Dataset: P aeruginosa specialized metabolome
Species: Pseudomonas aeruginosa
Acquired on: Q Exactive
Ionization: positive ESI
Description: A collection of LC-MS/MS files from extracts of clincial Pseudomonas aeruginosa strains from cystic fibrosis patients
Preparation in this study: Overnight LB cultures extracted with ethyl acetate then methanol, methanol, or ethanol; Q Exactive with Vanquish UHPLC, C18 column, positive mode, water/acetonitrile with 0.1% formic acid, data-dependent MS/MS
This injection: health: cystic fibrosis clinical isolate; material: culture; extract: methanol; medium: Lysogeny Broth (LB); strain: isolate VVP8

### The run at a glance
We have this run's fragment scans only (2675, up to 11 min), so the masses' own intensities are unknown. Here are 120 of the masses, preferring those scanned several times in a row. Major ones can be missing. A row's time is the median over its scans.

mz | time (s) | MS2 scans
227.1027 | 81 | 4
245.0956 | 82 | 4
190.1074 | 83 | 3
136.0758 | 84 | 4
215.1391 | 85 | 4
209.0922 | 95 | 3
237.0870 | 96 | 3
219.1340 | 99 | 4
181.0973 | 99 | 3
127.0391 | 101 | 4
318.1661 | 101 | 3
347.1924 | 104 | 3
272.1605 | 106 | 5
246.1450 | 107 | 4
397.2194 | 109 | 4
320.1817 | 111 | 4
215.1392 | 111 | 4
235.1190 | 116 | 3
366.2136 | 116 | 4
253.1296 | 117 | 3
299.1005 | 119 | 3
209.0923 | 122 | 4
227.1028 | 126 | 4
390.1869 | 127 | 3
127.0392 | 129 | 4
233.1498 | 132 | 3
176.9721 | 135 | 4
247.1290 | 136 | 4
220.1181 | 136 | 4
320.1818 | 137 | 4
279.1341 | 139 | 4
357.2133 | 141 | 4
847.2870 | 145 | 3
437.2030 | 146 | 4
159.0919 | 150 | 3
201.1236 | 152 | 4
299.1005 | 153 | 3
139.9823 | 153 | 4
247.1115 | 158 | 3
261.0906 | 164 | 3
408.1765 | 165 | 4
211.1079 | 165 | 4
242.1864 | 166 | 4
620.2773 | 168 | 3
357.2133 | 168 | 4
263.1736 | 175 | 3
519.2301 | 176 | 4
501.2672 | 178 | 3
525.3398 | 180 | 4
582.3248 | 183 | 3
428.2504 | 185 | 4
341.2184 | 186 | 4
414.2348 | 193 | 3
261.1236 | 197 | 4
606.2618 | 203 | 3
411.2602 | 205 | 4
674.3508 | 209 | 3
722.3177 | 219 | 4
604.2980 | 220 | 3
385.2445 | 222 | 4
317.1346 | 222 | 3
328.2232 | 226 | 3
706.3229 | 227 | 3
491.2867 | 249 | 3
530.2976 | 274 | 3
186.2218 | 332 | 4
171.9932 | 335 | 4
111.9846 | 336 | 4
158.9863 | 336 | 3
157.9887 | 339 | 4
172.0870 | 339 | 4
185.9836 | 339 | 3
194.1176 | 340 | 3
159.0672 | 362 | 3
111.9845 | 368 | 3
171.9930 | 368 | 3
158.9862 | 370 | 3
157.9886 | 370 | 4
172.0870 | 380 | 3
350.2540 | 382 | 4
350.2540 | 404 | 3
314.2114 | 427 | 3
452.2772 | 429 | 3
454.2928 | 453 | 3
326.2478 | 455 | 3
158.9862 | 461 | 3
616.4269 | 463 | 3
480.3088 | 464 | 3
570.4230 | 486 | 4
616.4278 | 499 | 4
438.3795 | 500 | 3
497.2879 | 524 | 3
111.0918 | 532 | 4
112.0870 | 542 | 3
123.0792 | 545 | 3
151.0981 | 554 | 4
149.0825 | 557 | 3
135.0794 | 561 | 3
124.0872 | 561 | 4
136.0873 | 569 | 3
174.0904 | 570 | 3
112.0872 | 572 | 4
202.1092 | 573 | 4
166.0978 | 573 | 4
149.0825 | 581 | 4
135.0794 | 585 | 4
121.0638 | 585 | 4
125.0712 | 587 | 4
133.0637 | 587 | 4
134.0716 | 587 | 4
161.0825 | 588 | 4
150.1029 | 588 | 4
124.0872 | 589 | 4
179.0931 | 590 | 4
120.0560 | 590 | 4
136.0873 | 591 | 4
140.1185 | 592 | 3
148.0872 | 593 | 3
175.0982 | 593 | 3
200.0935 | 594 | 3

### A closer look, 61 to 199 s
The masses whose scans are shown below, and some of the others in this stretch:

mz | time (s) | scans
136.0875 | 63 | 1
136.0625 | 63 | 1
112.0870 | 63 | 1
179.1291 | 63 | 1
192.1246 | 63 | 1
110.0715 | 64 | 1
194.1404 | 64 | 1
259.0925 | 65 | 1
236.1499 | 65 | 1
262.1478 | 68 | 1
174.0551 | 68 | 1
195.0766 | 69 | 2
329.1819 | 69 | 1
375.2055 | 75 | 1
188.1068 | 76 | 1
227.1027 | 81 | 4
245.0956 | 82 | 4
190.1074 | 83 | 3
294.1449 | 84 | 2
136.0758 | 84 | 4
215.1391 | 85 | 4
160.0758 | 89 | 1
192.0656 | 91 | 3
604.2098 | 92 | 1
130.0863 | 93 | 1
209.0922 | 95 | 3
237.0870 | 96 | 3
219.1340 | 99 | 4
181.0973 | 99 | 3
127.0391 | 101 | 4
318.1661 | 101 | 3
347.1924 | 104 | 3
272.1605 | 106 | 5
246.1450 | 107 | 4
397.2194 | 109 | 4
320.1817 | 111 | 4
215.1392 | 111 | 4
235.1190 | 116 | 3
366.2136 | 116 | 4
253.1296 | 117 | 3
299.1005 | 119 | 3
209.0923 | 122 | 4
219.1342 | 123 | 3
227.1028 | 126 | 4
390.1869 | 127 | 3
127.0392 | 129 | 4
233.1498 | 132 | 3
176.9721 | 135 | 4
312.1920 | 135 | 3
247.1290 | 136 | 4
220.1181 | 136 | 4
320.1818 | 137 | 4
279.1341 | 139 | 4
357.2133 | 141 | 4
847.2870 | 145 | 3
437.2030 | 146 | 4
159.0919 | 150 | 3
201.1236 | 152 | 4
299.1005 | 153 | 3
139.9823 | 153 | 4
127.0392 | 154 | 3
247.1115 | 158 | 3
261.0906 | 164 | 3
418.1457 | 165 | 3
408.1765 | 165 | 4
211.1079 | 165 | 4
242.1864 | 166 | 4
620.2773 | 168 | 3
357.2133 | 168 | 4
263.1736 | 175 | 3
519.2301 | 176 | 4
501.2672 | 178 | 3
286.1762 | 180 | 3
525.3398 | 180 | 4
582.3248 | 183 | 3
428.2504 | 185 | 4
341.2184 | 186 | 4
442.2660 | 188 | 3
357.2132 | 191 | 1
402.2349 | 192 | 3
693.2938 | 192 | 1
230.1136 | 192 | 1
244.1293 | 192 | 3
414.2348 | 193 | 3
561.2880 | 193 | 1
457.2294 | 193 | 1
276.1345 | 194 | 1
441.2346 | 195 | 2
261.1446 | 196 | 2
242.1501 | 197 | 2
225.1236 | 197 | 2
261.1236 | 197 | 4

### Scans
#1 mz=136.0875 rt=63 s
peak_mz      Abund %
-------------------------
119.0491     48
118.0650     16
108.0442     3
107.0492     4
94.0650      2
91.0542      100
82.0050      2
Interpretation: Ion formula probably C7H10N3+. May be an in-source fragment.

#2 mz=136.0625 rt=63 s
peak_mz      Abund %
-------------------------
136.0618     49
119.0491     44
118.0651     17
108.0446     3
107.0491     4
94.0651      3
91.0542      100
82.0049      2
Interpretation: The ion is C5H6N5+. Some main peaks are unassigned, so the spectrum may be mixed.

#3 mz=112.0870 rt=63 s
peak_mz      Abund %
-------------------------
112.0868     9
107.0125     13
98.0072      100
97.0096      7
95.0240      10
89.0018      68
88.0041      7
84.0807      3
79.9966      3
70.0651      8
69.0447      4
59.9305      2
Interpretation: C5H10N3+; most likely C5H9N3 as [M+H]+. No structure assigned. Some main peaks are unassigned, so the spectrum may be mixed.

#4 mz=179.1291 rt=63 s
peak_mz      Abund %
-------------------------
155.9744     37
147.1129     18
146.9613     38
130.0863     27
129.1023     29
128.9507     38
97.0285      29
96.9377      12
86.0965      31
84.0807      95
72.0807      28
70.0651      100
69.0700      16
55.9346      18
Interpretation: Ion formula probably C9H15N4+. This spectrum alone may not be enough to confirm it.
Peak formulas, by exact mass:
  86.0965 C5H12N+ loss of C4H3N3
  84.0807 C5H10N+ loss of C4H5N3
  72.0807 C4H10N+
  70.0651 C4H8N+
  69.0700 C5H9+

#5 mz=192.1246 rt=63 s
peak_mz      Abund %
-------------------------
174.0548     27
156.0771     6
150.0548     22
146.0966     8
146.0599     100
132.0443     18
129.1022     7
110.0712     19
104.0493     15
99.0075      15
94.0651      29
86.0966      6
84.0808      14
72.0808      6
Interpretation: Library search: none. Formula: undetermined. By mass alone: 146.0966 C10H12N+, 129.1022 C6H13N2O+, 110.0712 C5H8N3+, 86.0966 C5H12N+, 84.0808 C5H10N+, 72.0808 C4H10N+.

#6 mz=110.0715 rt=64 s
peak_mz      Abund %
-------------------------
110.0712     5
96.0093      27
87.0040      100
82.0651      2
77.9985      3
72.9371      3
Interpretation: Ion formula probably C5H8N3+. A better scan would help confirm this. Some main peaks are unassigned, so the spectrum may be mixed.

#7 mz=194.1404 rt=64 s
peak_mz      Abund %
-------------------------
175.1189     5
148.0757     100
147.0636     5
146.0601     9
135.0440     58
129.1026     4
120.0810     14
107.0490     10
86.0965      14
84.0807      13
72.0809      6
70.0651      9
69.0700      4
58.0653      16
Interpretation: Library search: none. Formula: undetermined. By mass alone: 120.0810 C8H10N+, 86.0965 C5H12N+, 72.0809 C4H10N+, 58.0653 C3H8N+.

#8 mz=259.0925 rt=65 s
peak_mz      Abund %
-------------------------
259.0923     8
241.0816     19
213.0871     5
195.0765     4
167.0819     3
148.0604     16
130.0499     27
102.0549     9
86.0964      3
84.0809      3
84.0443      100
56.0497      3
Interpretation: [M+H-H2O]+ of C10H16N2O7; a weak lead is Glu-glu, NC(CCC(=O)O)C(=O)NC(CCC(=O)O)C(=O)O or something close to it. Class: Carboxylic acids and derivatives.
Peak formulas, by exact mass:
  259.0923 precursor
  241.0816 C10H13N2O5+ loss of H2O
  213.0871 C9H13N2O4+ loss of CH2O2
  148.0604 C5H10NO4+
  130.0499 C5H8NO3+
  102.0549 C4H8NO2+
  84.0443 C4H6NO+

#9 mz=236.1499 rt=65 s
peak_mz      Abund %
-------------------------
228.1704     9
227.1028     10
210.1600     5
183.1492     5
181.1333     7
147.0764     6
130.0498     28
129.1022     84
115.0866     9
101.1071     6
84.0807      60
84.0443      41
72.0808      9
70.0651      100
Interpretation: Ion formula probably C11H18N5O+. Another ion of the same compound would help confirm this.
Peak formulas, by exact mass:
  181.1333 C10H17N2O+ loss of CHN3
  129.1022 C6H13N2O+
  115.0866 C5H11N2O+
  101.1071 C5H13N2+
  84.0807 C5H10N+
  84.0443 C4H6NO+
  72.0808 C4H10N+
  70.0651 C4H8N+

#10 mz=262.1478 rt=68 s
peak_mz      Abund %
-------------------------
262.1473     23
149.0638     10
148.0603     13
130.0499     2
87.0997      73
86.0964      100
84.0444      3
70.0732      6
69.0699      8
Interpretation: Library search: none. Formula: undetermined. By mass alone: 86.0964 C5H12N+, 69.0699 C5H9+.

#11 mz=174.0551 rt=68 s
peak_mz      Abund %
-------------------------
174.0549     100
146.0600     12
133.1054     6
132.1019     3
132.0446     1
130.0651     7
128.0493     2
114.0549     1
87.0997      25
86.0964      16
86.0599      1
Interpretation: The ion is C10H8NO2+. May be an in-source fragment.

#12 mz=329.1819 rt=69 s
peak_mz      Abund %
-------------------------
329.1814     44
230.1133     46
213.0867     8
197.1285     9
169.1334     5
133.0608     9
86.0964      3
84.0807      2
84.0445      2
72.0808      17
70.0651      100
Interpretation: [M+H]+ of C14H24N4O5; a weak lead is Val-Pro-Asn, CC(C)C(N)C(=O)N1CCCC1C(=O)NC(CC(N)=O)C(=O)O or something close to it.
Peak formulas, by exact mass:
  329.1814 precursor
  230.1133 C9H16N3O4+ loss of C5H9NO
  213.0867 C9H13N2O4+
  197.1285 C10H17N2O2+
  169.1334 C9H17N2O+
  133.0608 C4H9N2O3+
  72.0808 C4H10N+
  70.0651 C4H8N+

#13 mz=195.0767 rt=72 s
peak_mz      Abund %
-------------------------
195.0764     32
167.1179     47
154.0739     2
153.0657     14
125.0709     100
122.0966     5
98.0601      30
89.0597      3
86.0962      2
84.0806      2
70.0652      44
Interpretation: [M+H-H2O]+ of C9H12N2O4; a weak lead is O=C(O)CC1NC(=O)C2CCCN2C1=O or something close to it.
Peak formulas, by exact mass:
  195.0764 precursor
  153.0657 C7H9N2O2+ loss of C2H2O
  125.0709 C6H9N2O+ loss of C3H2O2
  98.0601 C5H8NO+ loss of C4H3NO2
  70.0652 C4H8N+

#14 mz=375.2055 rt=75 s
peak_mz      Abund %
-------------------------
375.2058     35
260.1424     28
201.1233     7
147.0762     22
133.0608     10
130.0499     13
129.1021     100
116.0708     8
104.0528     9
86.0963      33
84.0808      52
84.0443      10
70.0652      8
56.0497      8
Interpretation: [M+H]+ of C16H30N4O4S; a weak lead is Met-Lys-Pro, CSCCC(N)C(=O)NC(CCCCN)C(=O)N1CCCC1C(=O)O or something close to it. Class: Carboxylic acids and derivatives.
Peak formulas, by exact mass:
  375.2058 precursor
  260.1424 C11H22N3O2S+
  201.1233 C9H17N2O3+
  147.0762 C5H11N2O3+
  133.0608 C4H9N2O3+
  130.0499 C5H8NO3+
  129.1021 C6H13N2O+
  116.0708 C5H10NO2+
  104.0528 C4H10NS+
  86.0963 C5H12N+
  84.0808 C5H10N+
  84.0443 C4H6NO+
  70.0652 C4H8N+
  56.0497 C3H6N+
Possible structures for C16H30N4O4S [M+H]+ (probability):
  Met-Lys-Pro, CSCCC(N)C(=O)NC(CCCCN)C(=O)N1CCCC1C(=O)O, p=38%
  other, p=62%

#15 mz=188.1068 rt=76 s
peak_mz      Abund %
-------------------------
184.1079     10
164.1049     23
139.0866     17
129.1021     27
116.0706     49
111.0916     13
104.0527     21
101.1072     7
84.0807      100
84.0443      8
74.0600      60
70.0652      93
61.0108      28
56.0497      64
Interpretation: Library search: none. Ranked ion formulas (unconfirmed): C12H14NO+ 0.60. Under C12H14NO+: fragments: 84.0807 C5H10N+, 84.0443 C4H6NO+, 74.0600 C3H8NO+, 70.0652 C4H8N+, 56.0497 C3H6N+.

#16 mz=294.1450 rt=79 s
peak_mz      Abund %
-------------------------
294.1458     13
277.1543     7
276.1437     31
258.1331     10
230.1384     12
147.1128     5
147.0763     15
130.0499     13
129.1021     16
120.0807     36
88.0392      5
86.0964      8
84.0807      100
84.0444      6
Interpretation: [M+H]+ of C14H19N3O4; probably Phe-Gln, NC(=O)CCC(NC(=O)C(N)Cc1ccccc1)C(=O)O or a near isomer. Class: Carboxylic acids and derivatives.
Peak formulas, by exact mass:
  294.1458 precursor
  147.1128 C6H15N2O2+
  147.0763 C5H11N2O3+
  130.0499 C5H8NO3+
  129.1021 C6H13N2O+
  120.0807 C8H10N+
  88.0392 C3H6NO2+
  86.0964 C5H12N+
  84.0807 C5H10N+
  84.0444 C4H6NO+

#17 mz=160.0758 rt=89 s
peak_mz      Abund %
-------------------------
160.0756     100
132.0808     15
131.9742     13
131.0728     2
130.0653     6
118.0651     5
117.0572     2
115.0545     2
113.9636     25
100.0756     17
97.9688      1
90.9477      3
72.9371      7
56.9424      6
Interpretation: The ion is C10H10NO+.

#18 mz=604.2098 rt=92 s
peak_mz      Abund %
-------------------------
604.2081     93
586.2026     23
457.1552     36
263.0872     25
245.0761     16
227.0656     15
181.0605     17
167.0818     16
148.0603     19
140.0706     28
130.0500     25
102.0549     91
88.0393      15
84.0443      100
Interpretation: C23H34N5O14+; most likely C23H33N5O14 as [M+H]+. No structure assigned.
Peak formulas, by exact mass:
  604.2081 precursor
  263.0872 C9H15N2O7+
  245.0761 C9H13N2O6+
  227.0656 C9H11N2O5+
  181.0605 C8H9N2O3+
  167.0818 C8H11N2O2+
  148.0603 C5H10NO4+
  140.0706 C7H10NO2+
  130.0500 C5H8NO3+
  102.0549 C4H8NO2+
  88.0393 C3H6NO2+
  84.0443 C4H6NO+
Possible structures for C23H33N5O14 [M+H]+ (probability):
  CC(O)C(NC(=O)C1CCC(=O)N1)C(=O)NC(CCC(=O)O)C(=O)NC(CC(=O)O)C(=O)NC(CCC(=O)O)C(=O)O (in silico), p=12%
  other, p=88%

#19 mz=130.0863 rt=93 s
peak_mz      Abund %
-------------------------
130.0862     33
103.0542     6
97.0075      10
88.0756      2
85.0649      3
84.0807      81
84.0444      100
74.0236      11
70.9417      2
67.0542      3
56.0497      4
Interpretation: [M+H]+ of C6H11NO2; best candidate, uncertain: Pipecolic acid, O=C(O)C1CCCCN1.
Peak formulas, by exact mass:
  130.0862 precursor
  84.0807 C5H10N+ loss of CH2O2
  84.0444 C4H6NO+ loss of C2H6O
  74.0236 C2H4NO2+ loss of C4H8
  56.0497 C3H6N+ loss of C3H6O2
Possible structures for C6H11NO2 [M+H]+ (probability):
  Pipecolic acid, O=C(O)C1CCCCN1, p=68%
  other, p=32%

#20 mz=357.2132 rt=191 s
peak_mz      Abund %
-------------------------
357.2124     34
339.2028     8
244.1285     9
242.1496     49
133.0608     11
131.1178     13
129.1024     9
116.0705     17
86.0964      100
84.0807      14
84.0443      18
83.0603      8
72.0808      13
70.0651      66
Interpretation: C16H29N4O5+; most likely C16H28N4O5 as [M+H]+. No structure assigned. Class: Carboxylic acids and derivatives.
Peak formulas, by exact mass:
  357.2124 precursor
  339.2028 C16H27N4O4+ loss of H2O
  244.1285 C10H18N3O4+
  242.1496 C11H20N3O3+
  133.0608 C4H9N2O3+
  131.1178 C6H15N2O+
  129.1024 C6H13N2O+
  116.0705 C5H10NO2+
  86.0964 C5H12N+
  84.0807 C5H10N+
  84.0443 C4H6NO+
  83.0603 C4H7N2+
  72.0808 C4H10N+
  70.0651 C4H8N+
Possible structures for C16H28N4O5 [M+H]+ (probability):
  Ile-Gln-Pro, CCC(C)C(N)C(=O)NC(CCC(N)=O)C(=O)N1CCCC1C(=O)O, p=29%
  Leu-Gln-Pro, CC(C)CC(N)C(=O)NC(CCC(N)=O)C(=O)N1CCCC1C(=O)O, p=6%
  other, p=65%

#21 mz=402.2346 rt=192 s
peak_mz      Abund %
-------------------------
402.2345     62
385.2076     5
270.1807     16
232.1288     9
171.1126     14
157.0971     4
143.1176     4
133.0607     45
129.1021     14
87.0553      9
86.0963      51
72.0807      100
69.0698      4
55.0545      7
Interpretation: C17H32N5O6+; most likely C17H31N5O6 as [M+H]+. No structure assigned.
Peak formulas, by exact mass:
  402.2345 precursor
  385.2076 C17H29N4O6+ loss of NH3
  270.1807 C13H24N3O3+
  232.1288 C9H18N3O4+
  171.1126 C8H15N2O2+
  157.0971 C7H13N2O2+
  133.0607 C4H9N2O3+
  129.1021 C6H13N2O+
  87.0553 C3H7N2O+
  86.0963 C5H12N+
  72.0807 C4H10N+
  69.0698 C5H9+
  55.0545 C4H7+
Possible structures for C17H31N5O6 [M+H]+ (probability):
  CCC(C)C(N)C(=O)NCC(=O)NC(C(=O)NC(CC(N)=O)C(=O)O)C(C)C (in silico), p=10%
  CC(C)CC(N)C(=O)NCC(=O)NC(C(=O)NC(CC(N)=O)C(=O)O)C(C)C (in silico), p=6%
  other, p=84%

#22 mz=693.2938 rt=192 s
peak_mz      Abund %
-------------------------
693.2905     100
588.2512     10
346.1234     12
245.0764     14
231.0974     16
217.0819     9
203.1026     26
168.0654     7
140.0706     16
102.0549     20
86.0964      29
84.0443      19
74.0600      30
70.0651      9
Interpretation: C27H45N6O15+; most likely C27H44N6O15 as [M+H]+. No structure assigned. Class: Carboxylic acids and derivatives.
Peak formulas, by exact mass:
  693.2905 precursor
  588.2512 C24H38N5O12+
  245.0764 C9H13N2O6+
  231.0974 C9H15N2O5+
  217.0819 C8H13N2O5+
  203.1026 C8H15N2O4+
  168.0654 C8H10NO3+
  140.0706 C7H10NO2+
  102.0549 C4H8NO2+
  86.0964 C5H12N+
  84.0443 C4H6NO+
  74.0600 C3H8NO+
  70.0651 C4H8N+

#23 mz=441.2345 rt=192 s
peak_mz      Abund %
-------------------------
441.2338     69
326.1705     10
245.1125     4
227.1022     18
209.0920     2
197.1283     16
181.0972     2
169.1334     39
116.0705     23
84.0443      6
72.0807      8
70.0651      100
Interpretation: C20H33N4O7+; most likely C20H32N4O7 as [M+H]+. No structure assigned. Class: Polypeptides.
Peak formulas, by exact mass:
  441.2338 precursor
  326.1705 C15H24N3O5+
  245.1125 C10H17N2O5+
  227.1022 C10H15N2O4+
  197.1283 C10H17N2O2+
  169.1334 C9H17N2O+
  116.0705 C5H10NO2+
  84.0443 C4H6NO+
  72.0807 C4H10N+
  70.0651 C4H8N+
Possible structures for C20H32N4O7 [M+H]+ (probability):
  CC(C)C(NC(=O)C1CCCN1)C(=O)NC(CCC(=O)O)C(=O)N1CCCC1C(=O)O (in silico), p=22%
  other, p=78%

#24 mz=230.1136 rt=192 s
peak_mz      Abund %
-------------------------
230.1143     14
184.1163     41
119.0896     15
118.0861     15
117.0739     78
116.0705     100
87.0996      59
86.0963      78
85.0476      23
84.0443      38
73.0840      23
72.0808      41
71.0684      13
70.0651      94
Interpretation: The ion is C9H16N3O4+. May be an in-source fragment.
Peak formulas, by exact mass:
  230.1143 precursor
  118.0861 C5H12NO2+
  116.0705 C5H10NO2+
  86.0963 C5H12N+
  84.0443 C4H6NO+
  72.0808 C4H10N+
  70.0651 C4H8N+

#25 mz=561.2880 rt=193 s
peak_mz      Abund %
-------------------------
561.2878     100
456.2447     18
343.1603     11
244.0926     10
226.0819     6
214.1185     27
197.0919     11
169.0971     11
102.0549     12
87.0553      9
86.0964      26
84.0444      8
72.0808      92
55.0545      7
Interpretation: C23H41N6O10+; most likely C23H40N6O10 as [M+H]+. No structure assigned. Class: Carboxylic acids and derivatives.
Peak formulas, by exact mass:
  561.2878 precursor
  456.2447 C20H34N5O7+
  244.0926 C9H14N3O5+
  226.0819 C9H12N3O4+
  214.1185 C9H16N3O3+
  197.0919 C9H13N2O3+
  169.0971 C8H13N2O2+
  102.0549 C4H8NO2+
  87.0553 C3H7N2O+
  86.0964 C5H12N+
  84.0444 C4H6NO+
  72.0808 C4H10N+
  55.0545 C4H7+

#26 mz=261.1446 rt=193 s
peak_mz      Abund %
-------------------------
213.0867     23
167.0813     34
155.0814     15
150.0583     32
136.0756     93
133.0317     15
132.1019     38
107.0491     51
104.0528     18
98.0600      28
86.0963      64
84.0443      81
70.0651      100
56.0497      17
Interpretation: The ion is C11H21N2O5+. Class: Carboxylic acids and derivatives. May be an in-source fragment.
Peak formulas, by exact mass:
  213.0867 C9H13N2O4+
  167.0813 C8H11N2O2+
  155.0814 C7H11N2O2+
  136.0756 C8H10NO+
  132.1019 C6H14NO2+
  107.0491 C7H7O+
  98.0600 C5H8NO+
  86.0963 C5H12N+
  84.0443 C4H6NO+
  70.0651 C4H8N+
  56.0497 C3H6N+

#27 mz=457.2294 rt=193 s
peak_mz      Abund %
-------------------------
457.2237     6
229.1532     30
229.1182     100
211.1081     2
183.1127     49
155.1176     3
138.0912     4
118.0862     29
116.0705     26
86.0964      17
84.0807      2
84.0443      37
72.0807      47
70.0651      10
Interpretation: The ion is C20H33N4O8+.
Peak formulas, by exact mass:
  457.2237 precursor
  229.1182 C10H17N2O4+
  183.1127 C9H15N2O2+
  138.0912 C8H12NO+
  118.0862 C5H12NO2+
  116.0705 C5H10NO2+
  86.0964 C5H12N+
  84.0443 C4H6NO+
  72.0807 C4H10N+
  70.0651 C4H8N+

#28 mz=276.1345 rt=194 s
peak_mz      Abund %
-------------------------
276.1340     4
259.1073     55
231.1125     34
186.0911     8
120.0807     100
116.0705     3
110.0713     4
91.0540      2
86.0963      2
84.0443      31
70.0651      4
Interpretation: The ion is C14H18N3O3+. Class: Carboxylic acids and derivatives.
Peak formulas, by exact mass:
  276.1340 precursor
  259.1073 C14H15N2O3+ loss of NH3
  231.1125 C13H15N2O2+ loss of CH3NO
  186.0911 C12H12NO+ loss of C2H6N2O2
  120.0807 C8H10N+
  84.0443 C4H6NO+

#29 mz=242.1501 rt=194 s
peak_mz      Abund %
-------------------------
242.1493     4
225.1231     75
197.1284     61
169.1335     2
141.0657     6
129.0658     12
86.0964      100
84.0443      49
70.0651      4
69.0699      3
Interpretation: The ion is C11H20N3O3+. Class: Carboxylic acids and derivatives.
Peak formulas, by exact mass:
  242.1493 precursor
  225.1231 C11H17N2O3+ loss of NH3
  197.1284 C10H17N2O2+ loss of CH3NO
  141.0657 C6H9N2O2+
  129.0658 C5H9N2O2+
  86.0964 C5H12N+
  84.0443 C4H6NO+

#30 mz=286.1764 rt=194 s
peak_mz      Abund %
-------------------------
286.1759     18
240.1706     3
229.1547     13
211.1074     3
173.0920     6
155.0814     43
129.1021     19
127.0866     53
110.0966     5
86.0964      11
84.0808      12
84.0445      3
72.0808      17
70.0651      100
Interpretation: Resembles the [M+H]+ spectrum of diprotin A (CCC(C)C(N)C(=O)N1CCCC1C(=O)NC(C(=O)O)C(C)CC, m/z 342.2387); the precursor differs by -C4H8. Ion C13H24N3O4+, neutral C13H23N3O4. The scaffold is a hypothesis.
Peak formulas, by exact mass:
  286.1759 precursor
  229.1547 C11H21N2O3+ loss of C2H3NO
  173.0920 C7H13N2O3+
  155.0814 C7H11N2O2+
  129.1021 C6H13N2O+
  127.0866 C6H11N2O+
  86.0964 C5H12N+
  84.0808 C5H10N+
  84.0445 C4H6NO+
  72.0808 C4H10N+
  70.0651 C4H8N+

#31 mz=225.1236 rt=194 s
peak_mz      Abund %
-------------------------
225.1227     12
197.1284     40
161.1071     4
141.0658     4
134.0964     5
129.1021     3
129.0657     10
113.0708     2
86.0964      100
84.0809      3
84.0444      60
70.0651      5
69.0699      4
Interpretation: The ion is C11H17N2O3+. Class: Carboxylic acids and derivatives.
Peak formulas, by exact mass:
  225.1227 precursor
  197.1284 C10H17N2O2+ loss of CO
  161.1071 C10H13N2+ loss of CH2O2 + H2O
  141.0658 C6H9N2O2+ loss of C5H8O
  134.0964 C9H12N+ loss of C2H5NO3
  129.0657 C5H9N2O2+ loss of C6H8O
  86.0964 C5H12N+
  84.0444 C4H6NO+
  70.0651 C4H8N+

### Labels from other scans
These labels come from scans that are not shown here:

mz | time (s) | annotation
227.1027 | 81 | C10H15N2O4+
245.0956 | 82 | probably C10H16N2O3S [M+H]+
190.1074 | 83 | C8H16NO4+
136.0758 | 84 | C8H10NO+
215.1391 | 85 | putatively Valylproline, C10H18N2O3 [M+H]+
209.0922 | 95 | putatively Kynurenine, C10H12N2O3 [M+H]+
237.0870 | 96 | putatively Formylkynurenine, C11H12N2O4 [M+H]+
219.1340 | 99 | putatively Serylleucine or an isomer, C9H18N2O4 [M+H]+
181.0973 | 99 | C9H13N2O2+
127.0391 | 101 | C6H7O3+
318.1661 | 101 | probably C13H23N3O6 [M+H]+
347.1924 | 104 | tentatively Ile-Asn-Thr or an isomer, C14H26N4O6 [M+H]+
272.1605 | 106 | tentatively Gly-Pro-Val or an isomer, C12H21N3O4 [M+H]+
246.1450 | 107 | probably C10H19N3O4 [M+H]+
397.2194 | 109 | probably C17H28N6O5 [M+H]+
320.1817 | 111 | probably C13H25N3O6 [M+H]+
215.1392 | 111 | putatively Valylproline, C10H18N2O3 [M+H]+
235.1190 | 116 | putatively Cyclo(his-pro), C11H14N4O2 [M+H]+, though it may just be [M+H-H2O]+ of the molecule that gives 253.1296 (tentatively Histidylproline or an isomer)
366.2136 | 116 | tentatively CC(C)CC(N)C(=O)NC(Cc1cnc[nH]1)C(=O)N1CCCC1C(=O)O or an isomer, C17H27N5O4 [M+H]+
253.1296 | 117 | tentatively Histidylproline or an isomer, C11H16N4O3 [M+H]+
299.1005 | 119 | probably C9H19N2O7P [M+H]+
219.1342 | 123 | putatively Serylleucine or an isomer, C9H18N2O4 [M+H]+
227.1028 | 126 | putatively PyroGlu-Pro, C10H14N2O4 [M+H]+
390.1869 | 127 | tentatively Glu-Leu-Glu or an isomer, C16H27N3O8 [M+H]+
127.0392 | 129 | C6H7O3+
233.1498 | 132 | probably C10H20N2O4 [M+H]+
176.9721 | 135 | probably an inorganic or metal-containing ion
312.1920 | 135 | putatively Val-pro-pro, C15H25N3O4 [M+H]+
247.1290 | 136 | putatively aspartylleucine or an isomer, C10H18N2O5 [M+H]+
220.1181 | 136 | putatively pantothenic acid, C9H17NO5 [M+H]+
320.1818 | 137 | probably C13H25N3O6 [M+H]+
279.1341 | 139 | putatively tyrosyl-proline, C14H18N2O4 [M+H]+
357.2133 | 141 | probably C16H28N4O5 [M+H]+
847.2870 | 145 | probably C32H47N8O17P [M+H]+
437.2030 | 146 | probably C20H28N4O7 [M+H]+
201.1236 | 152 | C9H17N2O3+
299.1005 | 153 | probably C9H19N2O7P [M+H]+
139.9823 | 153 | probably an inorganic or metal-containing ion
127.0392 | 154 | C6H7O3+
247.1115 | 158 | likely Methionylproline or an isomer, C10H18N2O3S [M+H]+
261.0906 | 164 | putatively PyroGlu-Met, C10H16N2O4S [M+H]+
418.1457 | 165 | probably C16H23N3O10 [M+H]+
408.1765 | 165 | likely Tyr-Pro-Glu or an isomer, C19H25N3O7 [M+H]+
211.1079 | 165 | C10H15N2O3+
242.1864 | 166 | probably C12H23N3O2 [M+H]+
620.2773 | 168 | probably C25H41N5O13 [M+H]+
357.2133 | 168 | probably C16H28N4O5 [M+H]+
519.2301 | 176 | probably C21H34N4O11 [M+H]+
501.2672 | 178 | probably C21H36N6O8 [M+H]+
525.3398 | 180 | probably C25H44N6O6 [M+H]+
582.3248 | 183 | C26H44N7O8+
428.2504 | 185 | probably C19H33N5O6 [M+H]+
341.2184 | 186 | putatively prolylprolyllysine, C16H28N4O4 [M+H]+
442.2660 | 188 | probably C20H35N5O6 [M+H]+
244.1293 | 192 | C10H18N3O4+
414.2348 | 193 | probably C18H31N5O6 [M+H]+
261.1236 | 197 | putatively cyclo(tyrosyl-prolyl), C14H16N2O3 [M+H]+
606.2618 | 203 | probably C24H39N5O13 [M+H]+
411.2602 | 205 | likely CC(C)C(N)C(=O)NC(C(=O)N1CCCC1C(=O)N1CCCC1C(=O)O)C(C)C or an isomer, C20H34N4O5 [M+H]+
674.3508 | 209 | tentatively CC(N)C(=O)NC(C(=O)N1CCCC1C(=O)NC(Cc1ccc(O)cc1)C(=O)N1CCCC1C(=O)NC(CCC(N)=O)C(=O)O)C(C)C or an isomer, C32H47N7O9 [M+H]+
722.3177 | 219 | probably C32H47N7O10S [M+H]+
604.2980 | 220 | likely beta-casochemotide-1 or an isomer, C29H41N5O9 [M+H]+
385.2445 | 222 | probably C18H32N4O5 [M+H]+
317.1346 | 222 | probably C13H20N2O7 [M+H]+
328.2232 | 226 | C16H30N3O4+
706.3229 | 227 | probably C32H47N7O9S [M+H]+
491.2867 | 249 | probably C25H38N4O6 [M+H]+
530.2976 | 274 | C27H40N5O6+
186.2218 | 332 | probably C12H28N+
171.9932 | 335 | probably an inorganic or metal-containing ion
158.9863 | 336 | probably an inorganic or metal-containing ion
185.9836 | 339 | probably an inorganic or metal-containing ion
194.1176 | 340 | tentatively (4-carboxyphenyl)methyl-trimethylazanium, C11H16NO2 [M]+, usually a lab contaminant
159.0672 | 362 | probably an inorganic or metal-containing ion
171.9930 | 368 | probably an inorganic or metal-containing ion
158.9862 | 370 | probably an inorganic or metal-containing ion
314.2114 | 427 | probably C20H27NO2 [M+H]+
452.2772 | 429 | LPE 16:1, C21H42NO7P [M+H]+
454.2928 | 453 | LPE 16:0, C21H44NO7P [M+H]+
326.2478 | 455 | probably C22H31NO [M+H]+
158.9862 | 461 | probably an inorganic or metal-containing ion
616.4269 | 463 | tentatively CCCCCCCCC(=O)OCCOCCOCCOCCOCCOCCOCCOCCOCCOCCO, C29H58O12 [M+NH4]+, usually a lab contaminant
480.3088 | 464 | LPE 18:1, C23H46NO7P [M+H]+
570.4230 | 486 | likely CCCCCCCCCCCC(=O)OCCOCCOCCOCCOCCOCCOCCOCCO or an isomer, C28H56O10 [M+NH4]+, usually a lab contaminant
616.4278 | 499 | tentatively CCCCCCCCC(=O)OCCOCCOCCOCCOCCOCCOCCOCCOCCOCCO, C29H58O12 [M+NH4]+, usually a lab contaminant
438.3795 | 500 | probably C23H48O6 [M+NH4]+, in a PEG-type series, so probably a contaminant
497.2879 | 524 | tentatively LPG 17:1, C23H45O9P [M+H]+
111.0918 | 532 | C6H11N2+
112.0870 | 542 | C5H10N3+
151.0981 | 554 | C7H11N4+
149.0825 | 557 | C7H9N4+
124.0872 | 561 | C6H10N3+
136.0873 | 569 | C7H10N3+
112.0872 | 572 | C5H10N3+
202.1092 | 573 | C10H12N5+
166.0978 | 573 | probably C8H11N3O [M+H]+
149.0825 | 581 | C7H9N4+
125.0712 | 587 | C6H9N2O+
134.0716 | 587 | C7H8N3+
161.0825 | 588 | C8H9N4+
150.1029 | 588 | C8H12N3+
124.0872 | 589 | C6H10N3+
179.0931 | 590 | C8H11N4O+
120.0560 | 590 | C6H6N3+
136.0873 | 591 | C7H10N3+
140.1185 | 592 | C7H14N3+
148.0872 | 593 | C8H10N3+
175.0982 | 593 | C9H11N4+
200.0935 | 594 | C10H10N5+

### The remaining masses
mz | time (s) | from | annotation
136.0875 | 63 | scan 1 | tentatively C7H10N3+
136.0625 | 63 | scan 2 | probably C5H6N5+ (the spectrum may be mixed)
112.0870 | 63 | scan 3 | probably C5H9N3 [M+H]+ (the spectrum may be mixed)
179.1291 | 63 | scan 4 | tentatively C9H15N4+
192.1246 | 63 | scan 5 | unknown
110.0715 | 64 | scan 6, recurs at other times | tentatively C5H8N3+ (the spectrum may be mixed) (perhaps background, or a peak's tail)
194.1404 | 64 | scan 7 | unknown
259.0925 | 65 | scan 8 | tentatively Glu-glu or an isomer, C10H16N2O7 [M+H-H2O]+
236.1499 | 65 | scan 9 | tentatively C11H18N5O+
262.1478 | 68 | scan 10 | unknown
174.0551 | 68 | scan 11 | probably C10H8NO2+
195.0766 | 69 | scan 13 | tentatively O=C(O)CC1NC(=O)C2CCCN2C1=O or an isomer, C9H12N2O4 [M+H-H2O]+
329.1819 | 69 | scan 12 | tentatively Val-Pro-Asn or an isomer, C14H24N4O5 [M+H]+
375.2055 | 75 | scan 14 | tentatively Met-Lys-Pro or an isomer, C16H30N4O4S [M+H]+
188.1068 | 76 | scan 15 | unknown
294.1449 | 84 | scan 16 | likely Phe-Gln or an isomer, C14H19N3O4 [M+H]+
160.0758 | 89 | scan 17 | probably C10H10NO+
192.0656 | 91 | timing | probably [M+H-NH3]+ of the molecule that gives 209.0922 (putatively Kynurenine)
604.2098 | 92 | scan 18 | probably C23H33N5O14 [M+H]+
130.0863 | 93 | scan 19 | tentatively Pipecolic acid, C6H11NO2 [M+H]+
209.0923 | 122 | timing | probably [M+H-H2O]+ of the molecule that gives 227.1028 (putatively PyroGlu-Pro)
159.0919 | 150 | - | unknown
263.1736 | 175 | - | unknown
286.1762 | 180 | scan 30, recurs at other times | probably C13H23N3O4 [M+H]+ (perhaps background, or a peak's tail)
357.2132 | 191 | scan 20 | probably C16H28N4O5 [M+H]+
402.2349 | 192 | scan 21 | probably C17H31N5O6 [M+H]+
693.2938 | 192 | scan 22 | probably C27H44N6O15 [M+H]+
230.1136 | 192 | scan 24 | C9H16N3O4+
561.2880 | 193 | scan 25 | probably C23H40N6O10 [M+H]+
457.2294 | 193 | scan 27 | C20H33N4O8+
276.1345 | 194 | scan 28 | C14H18N3O3+
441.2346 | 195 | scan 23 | probably C20H32N4O7 [M+H]+
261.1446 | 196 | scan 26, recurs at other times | C11H21N2O5+ (perhaps background, or a peak's tail)
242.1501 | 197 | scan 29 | C11H20N3O3+
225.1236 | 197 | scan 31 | C11H17N2O3+
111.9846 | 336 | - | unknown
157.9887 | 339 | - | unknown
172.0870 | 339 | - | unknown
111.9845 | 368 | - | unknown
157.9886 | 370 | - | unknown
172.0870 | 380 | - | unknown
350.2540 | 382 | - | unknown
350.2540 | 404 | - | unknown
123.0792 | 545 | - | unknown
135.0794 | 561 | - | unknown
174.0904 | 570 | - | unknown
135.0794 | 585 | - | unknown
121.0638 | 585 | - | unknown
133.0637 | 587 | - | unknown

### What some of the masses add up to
- At 95 s, 2 masses probably come from one molecule, putatively Kynurenine (C10H12N2O3): 209.0922 [M+H]+ and 192.0656 [M+H-NH3]+.
- At 126 s, 2 masses probably come from one molecule, putatively PyroGlu-Pro (C10H14N2O4): 227.1028 [M+H]+ and 209.0923 [M+H-H2O]+.